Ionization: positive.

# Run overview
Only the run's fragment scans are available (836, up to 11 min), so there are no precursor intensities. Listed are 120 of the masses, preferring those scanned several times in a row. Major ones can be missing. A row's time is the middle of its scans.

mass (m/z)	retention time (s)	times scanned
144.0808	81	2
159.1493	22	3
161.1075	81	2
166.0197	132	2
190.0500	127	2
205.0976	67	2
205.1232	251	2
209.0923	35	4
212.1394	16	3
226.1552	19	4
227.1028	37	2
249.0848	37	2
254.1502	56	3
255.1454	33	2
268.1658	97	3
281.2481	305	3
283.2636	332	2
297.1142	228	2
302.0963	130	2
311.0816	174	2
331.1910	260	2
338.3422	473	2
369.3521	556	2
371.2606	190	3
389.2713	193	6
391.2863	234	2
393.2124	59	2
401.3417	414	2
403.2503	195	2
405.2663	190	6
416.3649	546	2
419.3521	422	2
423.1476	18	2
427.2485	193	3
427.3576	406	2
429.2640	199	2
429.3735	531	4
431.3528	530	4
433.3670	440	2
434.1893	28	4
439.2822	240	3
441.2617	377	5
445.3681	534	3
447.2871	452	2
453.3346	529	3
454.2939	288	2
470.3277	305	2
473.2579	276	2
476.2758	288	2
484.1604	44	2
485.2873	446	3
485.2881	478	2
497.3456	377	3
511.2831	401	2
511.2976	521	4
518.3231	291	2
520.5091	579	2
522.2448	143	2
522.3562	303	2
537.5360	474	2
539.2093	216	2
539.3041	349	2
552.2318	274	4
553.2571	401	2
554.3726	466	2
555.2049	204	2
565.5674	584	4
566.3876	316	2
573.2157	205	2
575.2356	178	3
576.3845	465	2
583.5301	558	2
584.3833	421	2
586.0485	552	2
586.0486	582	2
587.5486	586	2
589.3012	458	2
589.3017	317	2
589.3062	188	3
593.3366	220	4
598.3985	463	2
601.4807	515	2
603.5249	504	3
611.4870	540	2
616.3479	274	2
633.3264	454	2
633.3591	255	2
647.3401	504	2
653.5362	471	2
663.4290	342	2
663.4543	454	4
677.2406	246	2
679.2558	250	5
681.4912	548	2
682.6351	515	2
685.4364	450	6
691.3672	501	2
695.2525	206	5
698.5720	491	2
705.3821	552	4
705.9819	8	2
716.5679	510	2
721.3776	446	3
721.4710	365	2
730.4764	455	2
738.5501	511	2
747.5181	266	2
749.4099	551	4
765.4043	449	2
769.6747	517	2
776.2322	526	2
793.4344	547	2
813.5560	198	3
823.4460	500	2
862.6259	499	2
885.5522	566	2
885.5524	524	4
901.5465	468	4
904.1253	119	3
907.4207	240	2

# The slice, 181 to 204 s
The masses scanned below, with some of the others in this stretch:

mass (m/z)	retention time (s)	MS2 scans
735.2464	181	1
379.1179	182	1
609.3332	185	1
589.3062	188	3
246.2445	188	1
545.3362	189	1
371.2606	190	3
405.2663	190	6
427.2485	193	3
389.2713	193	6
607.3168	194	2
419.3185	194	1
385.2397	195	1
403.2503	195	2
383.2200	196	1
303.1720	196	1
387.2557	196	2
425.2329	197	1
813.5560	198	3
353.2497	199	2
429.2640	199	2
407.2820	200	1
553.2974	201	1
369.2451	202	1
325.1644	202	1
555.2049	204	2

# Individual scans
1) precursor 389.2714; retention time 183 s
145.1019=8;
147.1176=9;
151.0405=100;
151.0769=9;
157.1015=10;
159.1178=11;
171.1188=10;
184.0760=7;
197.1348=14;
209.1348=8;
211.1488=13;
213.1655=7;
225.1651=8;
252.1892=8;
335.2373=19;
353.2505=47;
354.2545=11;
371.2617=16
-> Ion formula probably C24H37O4+. A better scan would help confirm this.

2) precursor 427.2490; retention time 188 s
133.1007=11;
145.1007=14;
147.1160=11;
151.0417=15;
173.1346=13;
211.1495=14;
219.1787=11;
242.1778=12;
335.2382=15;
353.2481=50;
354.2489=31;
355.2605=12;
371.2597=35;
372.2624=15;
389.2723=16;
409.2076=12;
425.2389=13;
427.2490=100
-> Ion formula C24H36NaO5+; adduct and structure open. This ion alone may not settle the call.

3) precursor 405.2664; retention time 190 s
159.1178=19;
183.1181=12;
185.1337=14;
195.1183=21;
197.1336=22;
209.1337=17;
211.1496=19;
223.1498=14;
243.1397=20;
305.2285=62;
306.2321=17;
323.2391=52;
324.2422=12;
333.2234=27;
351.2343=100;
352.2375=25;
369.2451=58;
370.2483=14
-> Putatively 3a-7,12-diketo-cholanic-acid (C24H36O5, [M+H]+): CC(CCC(=O)O)C1CCC2C3C(=O)CC4CC(O)CCC4(C)C3CC(=O)C12C.
Fragment ions:
159.1178 C12H15+
183.1181 C14H15+
185.1337 C14H17+
195.1183 C15H15+
197.1336 C15H17+
209.1337 C16H17+
211.1496 C16H19+
243.1397 C16H19O2+
305.2285 C23H29+
323.2391 C23H31O+
333.2234 C24H29O+
351.2343 C24H31O2+
369.2451 C24H33O3+

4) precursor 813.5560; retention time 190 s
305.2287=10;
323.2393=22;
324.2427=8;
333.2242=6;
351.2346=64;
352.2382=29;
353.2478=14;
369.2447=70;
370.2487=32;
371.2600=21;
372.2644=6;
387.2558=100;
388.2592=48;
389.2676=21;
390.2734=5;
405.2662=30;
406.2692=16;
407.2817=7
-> Tentatively 3-alpha-7-beta-12-keto, CC(CCC(=O)O)C1CCC2C3C(O)CC4CC(O)CCC4(C)C3CC(=O)C12C or a related isomer (C24H38O5, [2M+H]+). This ion alone may not settle the call. Estimated probability 0.60.
Fragment ions:
305.2287 C23H29+
323.2393 C23H31O+
351.2346 C24H31O2+
353.2478 C24H33O2+
369.2447 C24H33O3+
371.2600 C24H35O3+
387.2558 C24H35O4+
389.2676 C24H37O4+
405.2662 C24H37O5+
407.2817 C24H39O5+

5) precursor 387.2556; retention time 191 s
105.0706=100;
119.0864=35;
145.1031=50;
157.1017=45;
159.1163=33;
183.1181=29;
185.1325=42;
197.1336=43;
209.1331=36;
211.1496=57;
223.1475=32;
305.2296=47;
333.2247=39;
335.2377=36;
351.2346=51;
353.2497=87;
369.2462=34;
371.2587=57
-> Level 3: related to the [M+H-2H2O]+ ion of 3alpha,6beta,7beta,12alpha-Tetrahydroxy-5beta-cholan-24-oic Acid, CC(CCC(=O)O)C1CCC2C3C(O)C(O)C4CC(O)CCC4(C)C3CC(O)C12C, with -H2 (-2.0157 Da). 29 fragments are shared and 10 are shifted. That gives C24H35O4+. The formula is firmer than the structure.
Fragment ions:
105.0706 C8H9+
119.0864 C9H11+
157.1017 C12H13+
159.1163 C12H15+
183.1181 C14H15+
185.1325 C14H17+
197.1336 C15H17+
209.1331 C16H17+
211.1496 C16H19+
223.1475 C17H19+
351.2346 C24H31O2+

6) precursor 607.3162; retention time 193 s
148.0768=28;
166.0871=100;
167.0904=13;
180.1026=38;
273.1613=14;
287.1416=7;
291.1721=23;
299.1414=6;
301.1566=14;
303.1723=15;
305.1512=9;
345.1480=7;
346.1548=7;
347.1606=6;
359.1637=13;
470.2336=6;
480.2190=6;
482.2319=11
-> C33H43N4O7+; most likely C33H42N4O7 as [M+H]+. No structure assigned. Estimated probability 0.93.
Fragment ions:
148.0768 C9H10NO+
166.0871 C9H12NO2+
180.1026 C10H14NO2+
273.1613 C16H21N2O2+
291.1721 C16H23N2O3+
301.1566 C17H21N2O3+
303.1723 C17H23N2O3+
305.1512 C16H21N2O4+
345.1480 C23H21O3+
346.1548 C21H20N3O2+
347.1606 C18H23N2O5+
359.1637 C24H23O3+
470.2336 C30H32NO4+
480.2190 C31H30NO4+

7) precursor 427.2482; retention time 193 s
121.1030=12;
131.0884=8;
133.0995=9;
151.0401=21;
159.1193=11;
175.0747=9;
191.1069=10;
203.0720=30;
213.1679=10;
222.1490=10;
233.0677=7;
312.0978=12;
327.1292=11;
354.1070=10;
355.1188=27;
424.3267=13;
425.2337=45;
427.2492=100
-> Elutes with scan 3, and together they fit one molecule, C24H36O5, as [M+H]+ there and [M+Na]+ here. Going by this scan only: Ion formula probably C26H35O5+.

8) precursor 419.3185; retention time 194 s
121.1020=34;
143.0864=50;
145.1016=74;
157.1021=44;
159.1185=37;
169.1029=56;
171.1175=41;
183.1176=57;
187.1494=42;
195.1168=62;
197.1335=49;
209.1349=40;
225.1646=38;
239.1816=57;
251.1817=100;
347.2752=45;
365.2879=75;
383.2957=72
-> Ion formula C26H43O4+; adduct and structure open. Estimated probability 0.98. Likely class: Steroids and steroid derivatives.
Fragment ions:
121.1020 C9H13+
143.0864 C11H11+
145.1016 C11H13+
157.1021 C12H13+
171.1175 C13H15+
183.1176 C14H15+
187.1494 C14H19+
195.1168 C15H15+
197.1335 C15H17+
225.1646 C17H21+
347.2752 C26H35+
383.2957 C26H39O2+

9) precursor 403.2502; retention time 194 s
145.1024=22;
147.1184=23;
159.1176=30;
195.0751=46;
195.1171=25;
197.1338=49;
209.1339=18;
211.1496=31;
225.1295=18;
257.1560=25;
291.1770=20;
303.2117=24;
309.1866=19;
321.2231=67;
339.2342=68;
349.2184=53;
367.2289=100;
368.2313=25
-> Putatively Dehydrocholic acid (C24H34O5, [M+H]+): CC(CCC(=O)O)C1CCC2C3C(=O)CC4CC(=O)CCC4(C)C3CC(=O)C12C. Class: Lipids and lipid-like molecules / Steroids and steroid derivatives.
Fragment ions:
145.1024 C11H13+
159.1176 C12H15+
195.1171 C15H15+
197.1338 C15H17+
209.1339 C16H17+
211.1496 C16H19+
303.2117 C23H27+
309.1866 C21H25O2+
321.2231 C23H29O+
339.2342 C23H31O2+
349.2184 C24H29O2+
367.2289 C24H31O3+

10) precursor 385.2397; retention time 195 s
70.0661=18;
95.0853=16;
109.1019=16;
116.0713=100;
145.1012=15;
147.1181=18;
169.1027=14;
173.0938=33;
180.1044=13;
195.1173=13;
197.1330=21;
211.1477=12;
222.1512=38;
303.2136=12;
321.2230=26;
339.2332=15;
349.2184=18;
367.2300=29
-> Appears at about the same time as scan 9, and together they fit one molecule, C24H34O5, as [M+H]+ there and [M+H-H2O]+ here. Going by this scan only: Precursor loses H2O to 367.2300, 2 H2O to 349.2184, CH2O2 to 339.2332, CH2O2 + H2O to 321.2230. By mass alone: 147.1181 C11H15+, 145.1012 C11H13+, 116.0713 C5H10NO2+, 109.1019 C8H13+, 95.0853 C7H11+, 70.0661 C4H8N+. No confident formula. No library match.

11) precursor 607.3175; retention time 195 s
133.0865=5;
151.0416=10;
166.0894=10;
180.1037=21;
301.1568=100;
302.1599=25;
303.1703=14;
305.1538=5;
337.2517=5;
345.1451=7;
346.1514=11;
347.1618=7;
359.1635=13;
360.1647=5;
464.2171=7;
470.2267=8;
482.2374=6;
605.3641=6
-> C33H43N4O7+; most likely C33H42N4O7 as [M+H]+. No structure assigned. Estimated probability 0.79. Likely class: Tetrapyrroles and derivatives. A better scan would help confirm this.
Fragment ions:
301.1568 C17H21N2O3+
303.1703 C17H23N2O3+
305.1538 C21H21O2+
345.1451 C18H21N2O5+
346.1514 C18H22N2O5+•
347.1618 C18H23N2O5+
464.2171 C26H30N3O5+
470.2267 C25H32N3O6+

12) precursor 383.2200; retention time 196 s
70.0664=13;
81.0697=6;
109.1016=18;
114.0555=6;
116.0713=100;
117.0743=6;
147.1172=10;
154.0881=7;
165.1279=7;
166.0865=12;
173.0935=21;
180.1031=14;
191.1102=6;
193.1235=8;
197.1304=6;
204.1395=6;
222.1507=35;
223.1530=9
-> C19H31N2O6+; most likely C19H30N2O6 as [M+H]+. No structure assigned. Estimated probability 0.87. Likely class: Carboxylic acids and derivatives.
Fragment ions:
81.0697 C6H9+
109.1016 C8H13+
114.0555 C5H8NO2+
116.0713 C5H10NO2+
147.1172 C11H15+
165.1279 C11H17O+
166.0865 C9H12NO2+
173.0935 C7H13N2O3+
180.1031 C10H14NO2+
193.1235 C12H17O2+
204.1395 C13H18NO+
222.1507 C13H20NO2+

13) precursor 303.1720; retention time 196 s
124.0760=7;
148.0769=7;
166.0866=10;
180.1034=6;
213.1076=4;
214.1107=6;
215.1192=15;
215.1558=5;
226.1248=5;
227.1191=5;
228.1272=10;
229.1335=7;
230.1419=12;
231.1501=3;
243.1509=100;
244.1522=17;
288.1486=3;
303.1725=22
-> Tentatively CCC1=C(C)C(=O)NC1=Cc1[nH]c(C)c(CCC(=O)O)c1C or a related isomer (C17H22N2O3, [M+H]+). Estimated probability 0.52. Likely class: Tetrapyrroles and derivatives.
Structure candidates for C17H22N2O3 [M+H]+, most likely first:
CCC1=C(C)C(=O)NC1=Cc1[nH]c(C)c(CCC(=O)O)c1C, p=20%
CCC1=C(CC)C(=Cc2[nH]cc(CCC(=O)O)c2C)NC1=O, p=4%
CCC1=C(C)C(=O)NC1=Cc1cc(C)c(CCCC(=O)O)[nH]1, p=3%
none of these, p=73%
Fragment ions:
124.0760 C7H10NO+
148.0769 C9H10NO+
166.0866 C9H12NO2+
215.1192 C13H15N2O+
215.1558 C14H19N2+
227.1191 C14H15N2O+
229.1335 C14H17N2O+
230.1419 C14H18N2O+•
243.1509 C15H19N2O+
303.1725 C17H23N2O3+ precursor

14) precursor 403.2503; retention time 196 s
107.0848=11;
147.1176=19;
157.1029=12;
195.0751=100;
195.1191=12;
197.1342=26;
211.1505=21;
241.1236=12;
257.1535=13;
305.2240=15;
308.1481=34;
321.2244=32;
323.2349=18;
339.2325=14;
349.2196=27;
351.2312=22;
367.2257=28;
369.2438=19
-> Ion formula C24H35O5+; adduct and structure open. A better scan would help confirm this.

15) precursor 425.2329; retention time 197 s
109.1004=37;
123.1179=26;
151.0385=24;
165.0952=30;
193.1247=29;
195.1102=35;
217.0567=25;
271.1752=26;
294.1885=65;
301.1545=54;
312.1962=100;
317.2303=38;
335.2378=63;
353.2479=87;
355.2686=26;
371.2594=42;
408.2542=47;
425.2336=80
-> Elutes with scan 9, and together they fit one molecule, C24H34O5, as [M+H]+ there and [M+Na]+ here. Going by this scan only: Ion formula probably C26H33O5+.

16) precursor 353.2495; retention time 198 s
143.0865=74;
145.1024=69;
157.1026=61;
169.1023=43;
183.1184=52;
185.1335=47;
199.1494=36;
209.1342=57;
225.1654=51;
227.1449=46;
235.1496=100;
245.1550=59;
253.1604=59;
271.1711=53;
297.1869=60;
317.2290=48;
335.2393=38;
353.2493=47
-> Ion formula C24H33O2+; adduct and structure open. Estimated probability 1.00. Likely class: Steroids and steroid derivatives.
Fragment ions:
143.0865 C11H11+
145.1024 C11H13+
169.1023 C13H13+
183.1184 C14H15+
185.1335 C14H17+
199.1494 C15H19+
209.1342 C16H17+
225.1654 C17H21+
227.1449 C16H19O+
235.1496 C18H19+
245.1550 C16H21O2+
253.1604 C18H21O+
271.1711 C18H23O2+
297.1869 C20H25O2+
317.2290 C24H29+
335.2393 C24H31O+
353.2493 C24H33O2+ precursor

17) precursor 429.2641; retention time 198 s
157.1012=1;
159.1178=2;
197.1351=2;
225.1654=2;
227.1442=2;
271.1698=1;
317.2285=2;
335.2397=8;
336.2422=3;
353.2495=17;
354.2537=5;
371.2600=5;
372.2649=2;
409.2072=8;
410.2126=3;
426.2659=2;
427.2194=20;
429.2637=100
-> Elutes with scan 4, and together they fit one molecule, C24H38O5, as [2M+H]+ there and [M+Na]+ here. That would make the ion C24H38NaO5+.

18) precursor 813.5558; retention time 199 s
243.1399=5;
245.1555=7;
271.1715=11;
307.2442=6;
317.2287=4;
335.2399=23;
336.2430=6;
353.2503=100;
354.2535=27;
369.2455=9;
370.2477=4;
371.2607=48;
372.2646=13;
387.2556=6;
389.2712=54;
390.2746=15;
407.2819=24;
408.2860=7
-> Ion formula C48H77O10+; adduct and structure open. Estimated probability 1.00. Likely class: Steroids and steroid derivatives.
Fragment ions:
243.1399 C16H19O2+
245.1555 C16H21O2+
271.1715 C18H23O2+
307.2442 C23H31+
317.2287 C24H29+
353.2503 C24H33O2+
369.2455 C24H33O3+
371.2607 C24H35O3+
387.2556 C24H35O4+
389.2712 C24H37O4+
407.2819 C24H39O5+

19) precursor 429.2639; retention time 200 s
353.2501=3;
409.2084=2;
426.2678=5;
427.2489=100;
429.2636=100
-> Comes out with scan 4, and together they fit one molecule, C24H38O5, as [2M+H]+ there and [M+Na]+ here. That would make the ion C24H38NaO5+.

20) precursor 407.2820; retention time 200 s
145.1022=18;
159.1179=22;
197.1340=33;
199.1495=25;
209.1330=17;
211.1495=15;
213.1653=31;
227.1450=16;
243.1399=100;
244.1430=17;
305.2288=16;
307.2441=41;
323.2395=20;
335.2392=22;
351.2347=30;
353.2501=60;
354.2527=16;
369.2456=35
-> Appears at about the same time as scan 4, and together they fit one molecule, C24H38O5, as [2M+H]+ there and [M+H]+ here. C24H38O5, [M+H]+: 3-alpha-7-beta-12-keto or an isomer (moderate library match). CC(CCC(=O)O)C1CCC2C3C(O)CC4CC(O)CCC4(C)C3CC(=O)C12C.
Fragment ions:
145.1022 C11H13+
159.1179 C12H15+
197.1340 C15H17+
199.1495 C15H19+
209.1330 C16H17+
211.1495 C16H19+
213.1653 C16H21+
307.2441 C23H31+
335.2392 C24H31O+
353.2501 C24H33O2+

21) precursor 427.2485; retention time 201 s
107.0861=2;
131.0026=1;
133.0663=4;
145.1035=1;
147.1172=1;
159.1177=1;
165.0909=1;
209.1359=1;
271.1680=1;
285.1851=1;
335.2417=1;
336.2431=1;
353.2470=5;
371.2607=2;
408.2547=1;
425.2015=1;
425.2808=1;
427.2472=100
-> Appears at about the same time as scan 3, and together they fit one molecule, C24H36O5, as [M+H]+ there and [M+Na]+ here. That would make the ion C24H36NaO5+.

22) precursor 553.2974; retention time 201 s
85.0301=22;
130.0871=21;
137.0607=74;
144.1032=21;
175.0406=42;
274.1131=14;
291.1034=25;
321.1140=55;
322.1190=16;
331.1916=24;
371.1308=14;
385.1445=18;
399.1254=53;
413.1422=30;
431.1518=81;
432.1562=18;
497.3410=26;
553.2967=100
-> By mass alone: 144.1032 C7H14NO2+, 137.0607 C8H9O2+, 130.0871 C6H12NO2+. No confident formula. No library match.

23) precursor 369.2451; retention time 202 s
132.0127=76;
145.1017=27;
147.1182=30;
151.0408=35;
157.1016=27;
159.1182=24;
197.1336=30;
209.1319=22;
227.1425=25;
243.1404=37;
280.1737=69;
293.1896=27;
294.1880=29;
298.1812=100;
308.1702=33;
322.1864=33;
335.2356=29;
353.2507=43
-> Ion formula probably C24H33O3+. Possibly formed in the source.

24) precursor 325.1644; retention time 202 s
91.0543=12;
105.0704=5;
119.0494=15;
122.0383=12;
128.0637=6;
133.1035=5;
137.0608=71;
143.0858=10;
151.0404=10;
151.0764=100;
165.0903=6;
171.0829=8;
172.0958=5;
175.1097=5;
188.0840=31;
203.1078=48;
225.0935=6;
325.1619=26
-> By mass alone: 151.0764 C9H11O2+, 143.0858 C11H11+, 137.0608 C8H9O2+, 105.0704 C8H9+, 91.0543 C7H7+. No confident formula. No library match.

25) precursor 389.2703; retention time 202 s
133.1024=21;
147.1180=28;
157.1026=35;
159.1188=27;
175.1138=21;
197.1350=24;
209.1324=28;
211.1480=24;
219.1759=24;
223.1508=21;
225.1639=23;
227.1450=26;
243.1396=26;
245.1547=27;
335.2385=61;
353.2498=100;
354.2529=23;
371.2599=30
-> C24H37O4+; most likely C24H40O6 as [M+H-2H2O]+. No structure assigned. Estimated probability 0.81. Likely class: Steroids and steroid derivatives.
Structure candidates, most likely first:
3beta,7alpha,12alpha-Trihydroxychol-5-en-24-oic Acid, CC(CCC(=O)O)C1CCC2C3C(O)C=C4CC(O)CCC4(C)C3CC(O)C12C as [M+H-H2O]+, p=11%
CC(CCC(=O)O)C1CCC2C3C(O)C(O)C4CC(O)CCC4(C)C3CC(O)C12C as [M+H-2H2O]+, p=5%
CC(CCC(=O)O)C1CCC2C3C(=O)C(O)C4CC(O)CCC4(C)C3CCC12C as [M+H-H2O]+, p=4%
none of these, p=80%
Fragment ions:
133.1024 C10H13+
147.1180 C11H15+
209.1324 C16H17+
211.1480 C16H19+
219.1759 C15H23O+
225.1639 C17H21+
243.1396 C16H19O2+
245.1547 C16H21O2+
335.2385 C24H31O+
353.2498 C24H33O2+
371.2599 C24H35O3+

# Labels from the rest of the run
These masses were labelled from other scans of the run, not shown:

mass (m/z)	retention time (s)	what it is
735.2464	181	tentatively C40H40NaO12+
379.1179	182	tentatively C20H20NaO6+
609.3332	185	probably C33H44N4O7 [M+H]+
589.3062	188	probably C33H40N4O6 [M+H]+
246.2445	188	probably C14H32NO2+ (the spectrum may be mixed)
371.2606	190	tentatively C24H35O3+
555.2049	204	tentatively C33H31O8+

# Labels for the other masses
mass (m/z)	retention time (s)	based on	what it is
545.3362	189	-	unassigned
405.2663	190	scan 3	putatively 3a-7,12-diketo-cholanic-acid, C24H36O5 [M+H]+
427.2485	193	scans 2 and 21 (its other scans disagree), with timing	probably [M+Na]+ of the molecule that gives 405.2663 (putatively 3a-7,12-diketo-cholanic-acid)
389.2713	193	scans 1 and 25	probably C24H40O6 [M+H-2H2O]+
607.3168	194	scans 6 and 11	probably C33H42N4O7 [M+H]+
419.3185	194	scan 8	C26H43O4+
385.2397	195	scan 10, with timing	probably [M+H-H2O]+ of the molecule that gives 403.2503 (putatively Dehydrocholic acid)
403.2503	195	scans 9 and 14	putatively Dehydrocholic acid, C24H34O5 [M+H]+
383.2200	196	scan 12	probably C19H30N2O6 [M+H]+
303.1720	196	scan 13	tentatively CCC1=C(C)C(=O)NC1=Cc1[nH]c(C)c(CCC(=O)O)c1C or an isomer, C17H22N2O3 [M+H]+
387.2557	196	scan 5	C24H35O4+
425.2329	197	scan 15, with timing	tentatively C26H33O5+, though it may just be [M+Na]+ of the molecule that gives 403.2503 (putatively Dehydrocholic acid)
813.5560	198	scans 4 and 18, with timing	probably [2M+H]+ of the molecule that gives 407.2820 (tentatively 3-alpha-7-beta-12-keto or an isomer)
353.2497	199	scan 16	C24H33O2+
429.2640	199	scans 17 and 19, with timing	probably [M+Na]+ of the molecule that gives 407.2820 (tentatively 3-alpha-7-beta-12-keto or an isomer)
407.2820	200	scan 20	tentatively 3-alpha-7-beta-12-keto or an isomer, C24H38O5 [M+H]+
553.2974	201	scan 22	unassigned
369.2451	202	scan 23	tentatively C24H33O3+
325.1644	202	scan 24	unassigned

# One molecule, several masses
- At 190 s, 2 masses probably come from one molecule, putatively 3a-7,12-diketo-cholanic-acid (C24H36O5): 405.2663 [M+H]+ and 427.2485 [M+Na]+.
- At 195 s, 2 masses probably come from one molecule, putatively Dehydrocholic acid (C24H34O5): 403.2503 [M+H]+ and 385.2397 [M+H-H2O]+.
- At 200 s, 3 masses probably come from one molecule, tentatively 3-alpha-7-beta-12-keto or an isomer (C24H38O5): 407.2820 [M+H]+, 429.2640 [M+Na]+ and 813.5560 [2M+H]+.